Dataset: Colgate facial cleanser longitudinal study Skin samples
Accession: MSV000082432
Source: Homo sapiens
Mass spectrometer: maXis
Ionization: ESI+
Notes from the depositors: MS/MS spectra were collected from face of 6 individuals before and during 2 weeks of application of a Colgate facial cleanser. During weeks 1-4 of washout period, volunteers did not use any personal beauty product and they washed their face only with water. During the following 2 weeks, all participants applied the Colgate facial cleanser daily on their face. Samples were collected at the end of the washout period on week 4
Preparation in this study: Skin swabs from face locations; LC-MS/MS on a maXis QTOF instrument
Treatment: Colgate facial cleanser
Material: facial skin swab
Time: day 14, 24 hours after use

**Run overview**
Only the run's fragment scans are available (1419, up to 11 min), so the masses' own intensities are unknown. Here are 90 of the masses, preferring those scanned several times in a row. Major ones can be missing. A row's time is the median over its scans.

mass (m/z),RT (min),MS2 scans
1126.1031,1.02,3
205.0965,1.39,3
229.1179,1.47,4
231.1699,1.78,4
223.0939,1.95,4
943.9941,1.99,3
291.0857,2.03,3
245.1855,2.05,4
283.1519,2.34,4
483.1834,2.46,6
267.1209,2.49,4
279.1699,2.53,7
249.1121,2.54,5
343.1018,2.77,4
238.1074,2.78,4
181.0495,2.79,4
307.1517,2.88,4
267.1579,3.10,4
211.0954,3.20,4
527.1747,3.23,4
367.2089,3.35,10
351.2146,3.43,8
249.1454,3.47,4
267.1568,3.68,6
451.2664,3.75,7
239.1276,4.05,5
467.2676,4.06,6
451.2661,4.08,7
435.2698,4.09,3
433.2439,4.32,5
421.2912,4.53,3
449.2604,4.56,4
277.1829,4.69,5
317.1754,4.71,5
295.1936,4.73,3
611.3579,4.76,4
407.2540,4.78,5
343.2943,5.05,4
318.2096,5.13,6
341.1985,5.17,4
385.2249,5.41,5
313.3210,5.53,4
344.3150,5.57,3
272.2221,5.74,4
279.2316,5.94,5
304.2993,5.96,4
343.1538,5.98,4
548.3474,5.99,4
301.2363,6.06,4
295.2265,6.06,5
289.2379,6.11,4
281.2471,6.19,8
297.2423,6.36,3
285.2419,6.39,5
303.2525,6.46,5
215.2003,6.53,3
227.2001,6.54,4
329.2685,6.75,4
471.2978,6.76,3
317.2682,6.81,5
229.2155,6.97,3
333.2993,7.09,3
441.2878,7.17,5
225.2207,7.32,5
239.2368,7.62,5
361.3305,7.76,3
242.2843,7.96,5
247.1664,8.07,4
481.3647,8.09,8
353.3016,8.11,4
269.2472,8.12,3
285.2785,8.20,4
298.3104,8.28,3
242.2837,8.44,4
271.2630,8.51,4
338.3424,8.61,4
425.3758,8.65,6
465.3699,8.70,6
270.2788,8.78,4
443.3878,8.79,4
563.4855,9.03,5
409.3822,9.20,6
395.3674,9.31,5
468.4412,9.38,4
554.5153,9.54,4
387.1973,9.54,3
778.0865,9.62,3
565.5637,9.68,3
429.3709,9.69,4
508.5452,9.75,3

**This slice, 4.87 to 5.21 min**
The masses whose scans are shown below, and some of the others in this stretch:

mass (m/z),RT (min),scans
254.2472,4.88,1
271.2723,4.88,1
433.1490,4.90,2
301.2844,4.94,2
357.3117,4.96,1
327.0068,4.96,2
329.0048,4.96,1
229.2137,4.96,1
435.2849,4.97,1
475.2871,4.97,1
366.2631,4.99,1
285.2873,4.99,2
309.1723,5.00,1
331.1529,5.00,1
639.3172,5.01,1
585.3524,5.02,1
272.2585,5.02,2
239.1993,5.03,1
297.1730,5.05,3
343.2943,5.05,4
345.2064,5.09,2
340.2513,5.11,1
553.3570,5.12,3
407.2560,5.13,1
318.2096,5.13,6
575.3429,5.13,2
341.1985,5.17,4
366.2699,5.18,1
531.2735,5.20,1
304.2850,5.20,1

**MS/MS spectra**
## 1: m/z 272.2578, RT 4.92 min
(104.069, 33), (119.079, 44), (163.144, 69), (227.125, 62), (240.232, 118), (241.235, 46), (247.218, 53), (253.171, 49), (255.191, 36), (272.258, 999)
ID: Composition C16H34NO2+; not identified further.

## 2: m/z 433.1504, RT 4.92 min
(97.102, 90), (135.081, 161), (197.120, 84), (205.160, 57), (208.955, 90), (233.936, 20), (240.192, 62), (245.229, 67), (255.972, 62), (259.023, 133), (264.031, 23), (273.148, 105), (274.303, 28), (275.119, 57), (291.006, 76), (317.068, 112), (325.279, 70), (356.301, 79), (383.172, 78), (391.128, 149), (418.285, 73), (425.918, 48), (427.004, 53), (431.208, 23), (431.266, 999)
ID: Best ion formula, uncertain: C22H25O9+. This scan alone may not settle the call. Much of the strong signal is not assigned to this ion.

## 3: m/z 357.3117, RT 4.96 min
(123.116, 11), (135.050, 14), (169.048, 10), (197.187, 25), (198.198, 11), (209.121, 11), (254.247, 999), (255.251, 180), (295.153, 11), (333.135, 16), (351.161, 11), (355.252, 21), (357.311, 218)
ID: Tentatively carboxymethyl-dimethyl-[3-(tridecanoylamino)propyl]azanium, CCCCCCCCCCCCC(=O)NCCC[N+](C)(C)CC(=O)[O-] or a related isomer (C20H40N2O3, [M+H]+). Estimated probability 0.51.
Peak formulas, by exact mass: 254.247 C16H32NO+; 357.311 C20H41N2O3+ (precursor)

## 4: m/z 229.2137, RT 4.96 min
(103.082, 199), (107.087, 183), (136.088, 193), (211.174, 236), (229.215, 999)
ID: Best ion formula, uncertain: C14H29O2+. Possibly formed in the source.

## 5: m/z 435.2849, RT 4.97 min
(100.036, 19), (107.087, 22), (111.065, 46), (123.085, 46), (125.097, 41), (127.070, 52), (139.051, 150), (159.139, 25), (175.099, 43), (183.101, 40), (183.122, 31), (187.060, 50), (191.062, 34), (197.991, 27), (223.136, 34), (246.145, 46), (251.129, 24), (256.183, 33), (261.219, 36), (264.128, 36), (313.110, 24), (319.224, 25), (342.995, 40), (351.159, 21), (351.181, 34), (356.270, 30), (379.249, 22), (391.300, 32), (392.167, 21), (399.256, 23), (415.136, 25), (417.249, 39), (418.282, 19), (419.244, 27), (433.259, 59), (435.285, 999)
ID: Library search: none. No confident formula. Small ions: 159.139 C9H19O2+, 111.065 C4H7N4+.

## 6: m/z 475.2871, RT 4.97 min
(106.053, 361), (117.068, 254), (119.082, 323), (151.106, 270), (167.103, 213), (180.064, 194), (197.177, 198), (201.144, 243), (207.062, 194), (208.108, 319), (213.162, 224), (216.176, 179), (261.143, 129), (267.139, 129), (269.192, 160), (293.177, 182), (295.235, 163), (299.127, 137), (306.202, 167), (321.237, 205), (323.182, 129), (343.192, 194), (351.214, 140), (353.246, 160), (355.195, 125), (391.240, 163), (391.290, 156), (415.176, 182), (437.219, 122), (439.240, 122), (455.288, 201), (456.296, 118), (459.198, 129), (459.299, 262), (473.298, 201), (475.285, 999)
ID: Composition C22H44NaO9+; not identified further. Another ion of the same compound would help confirm this.

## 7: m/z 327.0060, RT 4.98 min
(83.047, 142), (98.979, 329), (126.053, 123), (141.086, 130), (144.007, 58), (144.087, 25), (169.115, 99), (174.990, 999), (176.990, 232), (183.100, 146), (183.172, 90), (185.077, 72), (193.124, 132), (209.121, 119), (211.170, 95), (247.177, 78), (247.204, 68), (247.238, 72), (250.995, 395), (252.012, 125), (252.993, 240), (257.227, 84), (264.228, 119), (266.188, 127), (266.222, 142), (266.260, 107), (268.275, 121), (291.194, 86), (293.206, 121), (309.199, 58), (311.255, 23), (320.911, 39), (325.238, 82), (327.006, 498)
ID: Best ion formula, uncertain: C9H19Cl3O4P+. Much of the strong signal is not assigned to this ion.

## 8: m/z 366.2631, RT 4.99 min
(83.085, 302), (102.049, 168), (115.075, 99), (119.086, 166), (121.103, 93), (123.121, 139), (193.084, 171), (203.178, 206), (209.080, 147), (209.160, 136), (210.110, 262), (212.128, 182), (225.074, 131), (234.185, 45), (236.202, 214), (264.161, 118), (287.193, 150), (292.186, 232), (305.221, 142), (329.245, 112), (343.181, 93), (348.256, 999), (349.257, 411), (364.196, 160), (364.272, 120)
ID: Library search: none. No confident formula. Small ions: 119.086 C9H11+, 83.085 C6H11+.

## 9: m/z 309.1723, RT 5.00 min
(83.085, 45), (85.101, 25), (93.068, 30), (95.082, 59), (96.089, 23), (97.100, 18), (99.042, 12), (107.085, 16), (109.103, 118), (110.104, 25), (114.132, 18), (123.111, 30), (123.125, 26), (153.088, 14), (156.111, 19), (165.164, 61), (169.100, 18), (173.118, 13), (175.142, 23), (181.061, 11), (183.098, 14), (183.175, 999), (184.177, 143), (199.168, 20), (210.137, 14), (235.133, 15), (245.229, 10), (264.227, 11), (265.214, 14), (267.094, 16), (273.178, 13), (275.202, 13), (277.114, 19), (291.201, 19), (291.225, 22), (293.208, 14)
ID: C14H29O5S+; most likely C14H28O5S as [M+H]+. No structure assigned. This scan alone may not settle the call. Estimated probability 0.74.
Structure candidates for C14H28O5S [M+H]+, most likely first: 2-dodecanoyloxyethanesulfonic acid, CCCCCCCCCCCC(=O)OCCS(=O)(=O)O (0.26); other (0.74)
Peak formulas, by exact mass: 83.085 C6H11+; 165.164 C12H21+; 183.175 C12H23O+

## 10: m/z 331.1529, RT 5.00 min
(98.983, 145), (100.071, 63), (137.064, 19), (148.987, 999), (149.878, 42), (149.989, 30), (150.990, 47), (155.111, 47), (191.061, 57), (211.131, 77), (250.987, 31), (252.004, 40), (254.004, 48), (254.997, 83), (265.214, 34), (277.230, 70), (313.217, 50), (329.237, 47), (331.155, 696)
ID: Appears at about the same time as scan 9, and together they fit one molecule, C14H28O5S, as [M+H]+ there and [M+Na]+ here. The ion is then C14H28NaO5S+.
Structure candidates for C14H28O5S [M+Na]+, most likely first: 2-dodecanoyloxyethanesulfonic acid, CCCCCCCCCCCC(=O)OCCS(=O)(=O)O (0.46); other (0.54)
Peak formulas, by exact mass: 148.987 C2H6NaO4S+; 331.155 C14H28NaO5S+ (precursor)

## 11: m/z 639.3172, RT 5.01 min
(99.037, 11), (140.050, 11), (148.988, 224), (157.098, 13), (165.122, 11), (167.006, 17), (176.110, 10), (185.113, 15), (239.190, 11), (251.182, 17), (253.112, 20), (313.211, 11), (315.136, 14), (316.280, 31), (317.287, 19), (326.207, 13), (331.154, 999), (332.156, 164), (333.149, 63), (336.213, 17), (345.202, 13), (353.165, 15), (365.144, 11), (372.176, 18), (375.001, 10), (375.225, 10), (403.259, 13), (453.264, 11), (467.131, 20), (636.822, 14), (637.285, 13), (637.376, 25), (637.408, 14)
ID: Appears at about the same time as scan 9, and together they fit one molecule, C14H28O5S, as [M+H]+ there and [2M+Na]+ here. So this ion is probably C28H56NaO10S2+.
Peak formulas, by exact mass: 148.988 C2H6NaO4S+

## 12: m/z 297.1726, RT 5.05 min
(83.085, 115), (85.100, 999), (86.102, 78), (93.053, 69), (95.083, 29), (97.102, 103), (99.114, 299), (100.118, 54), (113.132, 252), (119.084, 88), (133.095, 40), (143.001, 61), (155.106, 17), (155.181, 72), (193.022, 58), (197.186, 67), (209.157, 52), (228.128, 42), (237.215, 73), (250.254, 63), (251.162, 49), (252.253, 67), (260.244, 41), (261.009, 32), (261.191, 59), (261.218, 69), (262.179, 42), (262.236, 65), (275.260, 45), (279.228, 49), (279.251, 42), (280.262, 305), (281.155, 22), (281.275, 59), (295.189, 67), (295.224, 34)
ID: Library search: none. No confident formula. Small ions: 113.132 C8H17+, 97.102 C7H13+, 93.053 C3H9O3+, 85.100 C6H13+, 83.085 C6H11+.

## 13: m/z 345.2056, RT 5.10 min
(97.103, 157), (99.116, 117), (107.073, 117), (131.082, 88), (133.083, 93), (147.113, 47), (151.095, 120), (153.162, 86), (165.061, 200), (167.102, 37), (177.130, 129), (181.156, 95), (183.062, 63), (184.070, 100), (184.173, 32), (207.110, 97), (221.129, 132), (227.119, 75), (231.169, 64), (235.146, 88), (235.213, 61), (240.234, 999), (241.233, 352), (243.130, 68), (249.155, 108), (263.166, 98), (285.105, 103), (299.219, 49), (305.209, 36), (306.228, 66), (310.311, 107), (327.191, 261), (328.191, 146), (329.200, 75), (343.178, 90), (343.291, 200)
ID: Best ion formula, uncertain: C21H29O4+. Much of the strong signal is not assigned to this ion.

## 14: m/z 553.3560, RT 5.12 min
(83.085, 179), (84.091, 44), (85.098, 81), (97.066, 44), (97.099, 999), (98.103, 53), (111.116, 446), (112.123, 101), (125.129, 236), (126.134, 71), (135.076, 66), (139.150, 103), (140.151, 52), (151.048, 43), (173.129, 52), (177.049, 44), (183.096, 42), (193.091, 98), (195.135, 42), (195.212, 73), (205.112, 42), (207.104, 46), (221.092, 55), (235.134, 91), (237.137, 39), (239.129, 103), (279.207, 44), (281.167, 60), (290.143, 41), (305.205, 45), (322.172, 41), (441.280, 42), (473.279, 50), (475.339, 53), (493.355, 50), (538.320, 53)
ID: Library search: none. No confident formula. Small ions: 111.116 C8H15+, 83.085 C6H11+.

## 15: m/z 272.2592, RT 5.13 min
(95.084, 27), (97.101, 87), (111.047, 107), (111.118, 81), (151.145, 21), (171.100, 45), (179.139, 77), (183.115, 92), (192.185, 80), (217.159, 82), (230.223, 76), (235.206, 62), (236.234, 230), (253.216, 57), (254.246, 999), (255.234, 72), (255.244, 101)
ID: C16H34NO2+; most likely C16H33NO2 as [M+H]+. No structure assigned. Estimated probability 0.71.
Peak formulas, by exact mass: 97.101 C7H13+; 254.246 C16H32NO+

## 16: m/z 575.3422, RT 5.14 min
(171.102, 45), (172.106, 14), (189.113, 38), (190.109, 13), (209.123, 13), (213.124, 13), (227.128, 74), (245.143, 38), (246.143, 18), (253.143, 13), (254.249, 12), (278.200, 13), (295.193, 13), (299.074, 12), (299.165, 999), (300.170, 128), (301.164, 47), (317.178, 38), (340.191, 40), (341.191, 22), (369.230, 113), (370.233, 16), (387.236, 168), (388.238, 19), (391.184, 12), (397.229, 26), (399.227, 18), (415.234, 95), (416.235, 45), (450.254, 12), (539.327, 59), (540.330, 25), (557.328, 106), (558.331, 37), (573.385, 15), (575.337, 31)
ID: Composition C29H51O11+; not identified further. This scan alone may not settle the call. Estimated probability 0.95.
Peak formulas, by exact mass: 171.102 C9H15O3+; 227.128 C12H19O4+; 299.165 C19H23O3+; 301.164 C15H25O6+; 387.236 C20H35O7+; 415.234 C21H35O8+; 557.328 C29H49O10+; 575.337 C29H51O11+ (precursor)

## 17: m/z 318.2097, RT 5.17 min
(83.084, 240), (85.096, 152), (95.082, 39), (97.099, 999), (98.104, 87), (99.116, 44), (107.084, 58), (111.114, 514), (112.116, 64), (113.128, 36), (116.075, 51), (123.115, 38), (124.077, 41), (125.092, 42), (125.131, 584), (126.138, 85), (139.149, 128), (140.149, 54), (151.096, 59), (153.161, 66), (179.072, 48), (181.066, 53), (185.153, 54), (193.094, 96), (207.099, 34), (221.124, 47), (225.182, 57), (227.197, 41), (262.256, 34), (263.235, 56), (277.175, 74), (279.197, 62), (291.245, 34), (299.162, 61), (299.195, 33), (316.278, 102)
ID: Composition C16H32NO3S+; not identified further. This scan alone may not settle the call. Much of the strong signal is not assigned to this ion.

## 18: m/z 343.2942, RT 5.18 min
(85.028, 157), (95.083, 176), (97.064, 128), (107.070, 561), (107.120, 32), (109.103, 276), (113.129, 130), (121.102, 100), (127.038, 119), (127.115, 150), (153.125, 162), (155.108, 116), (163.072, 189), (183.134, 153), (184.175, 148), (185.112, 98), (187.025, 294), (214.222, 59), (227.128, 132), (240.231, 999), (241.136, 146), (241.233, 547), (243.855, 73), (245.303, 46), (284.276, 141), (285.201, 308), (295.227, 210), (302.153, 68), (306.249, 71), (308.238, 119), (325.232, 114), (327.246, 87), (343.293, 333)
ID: Best ion formula, uncertain: C19H39N2O3+. Much of the strong signal is not assigned to this ion.

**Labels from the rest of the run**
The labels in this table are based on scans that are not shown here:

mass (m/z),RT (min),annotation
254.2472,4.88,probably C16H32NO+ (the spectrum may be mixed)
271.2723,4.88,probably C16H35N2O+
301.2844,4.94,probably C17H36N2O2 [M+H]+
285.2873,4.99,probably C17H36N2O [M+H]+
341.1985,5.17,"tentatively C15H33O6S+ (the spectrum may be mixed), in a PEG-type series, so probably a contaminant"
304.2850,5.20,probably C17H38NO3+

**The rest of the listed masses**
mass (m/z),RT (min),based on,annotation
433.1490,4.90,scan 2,tentatively C22H25O9+ (the spectrum may be mixed)
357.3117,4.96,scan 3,"tentatively carboxymethyl-dimethyl-[3-(tridecanoylamino)propyl]azanium or an isomer, C20H40N2O3 [M+H]+, usually a lab contaminant"
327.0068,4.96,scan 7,tentatively C9H19Cl3O4P+ (the spectrum may be mixed)
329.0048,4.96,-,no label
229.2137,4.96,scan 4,tentatively C14H29O2+
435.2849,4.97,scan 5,no label
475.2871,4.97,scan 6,probably C22H44NaO9+
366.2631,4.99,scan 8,no label
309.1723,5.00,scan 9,probably C14H28O5S [M+H]+
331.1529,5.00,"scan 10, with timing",probably [M+Na]+ of the molecule that gives 309.1723 (C14H28O5S)
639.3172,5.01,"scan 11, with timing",probably [2M+Na]+ of the molecule that gives 309.1723 (C14H28O5S)
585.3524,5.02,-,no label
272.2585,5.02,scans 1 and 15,probably C16H33NO2 [M+H]+
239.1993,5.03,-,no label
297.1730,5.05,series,"likely an ethoxylated polymer, one of a series 44.026 Da apart in neutral mass"
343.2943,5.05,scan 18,tentatively C19H39N2O3+ (the spectrum may be mixed)
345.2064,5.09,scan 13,tentatively C21H29O4+ (the spectrum may be mixed)
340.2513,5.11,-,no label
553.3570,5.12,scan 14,no label
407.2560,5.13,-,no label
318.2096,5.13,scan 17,probably C16H32NO3S+ (the spectrum may be mixed)
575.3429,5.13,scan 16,probably C29H51O11+
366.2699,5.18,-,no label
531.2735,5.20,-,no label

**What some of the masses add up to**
- At 5.00 min, 3 masses probably come from one molecule, C14H28O5S: 309.1723 [M+H]+, 331.1529 [M+Na]+ and 639.3172 [2M+Na]+.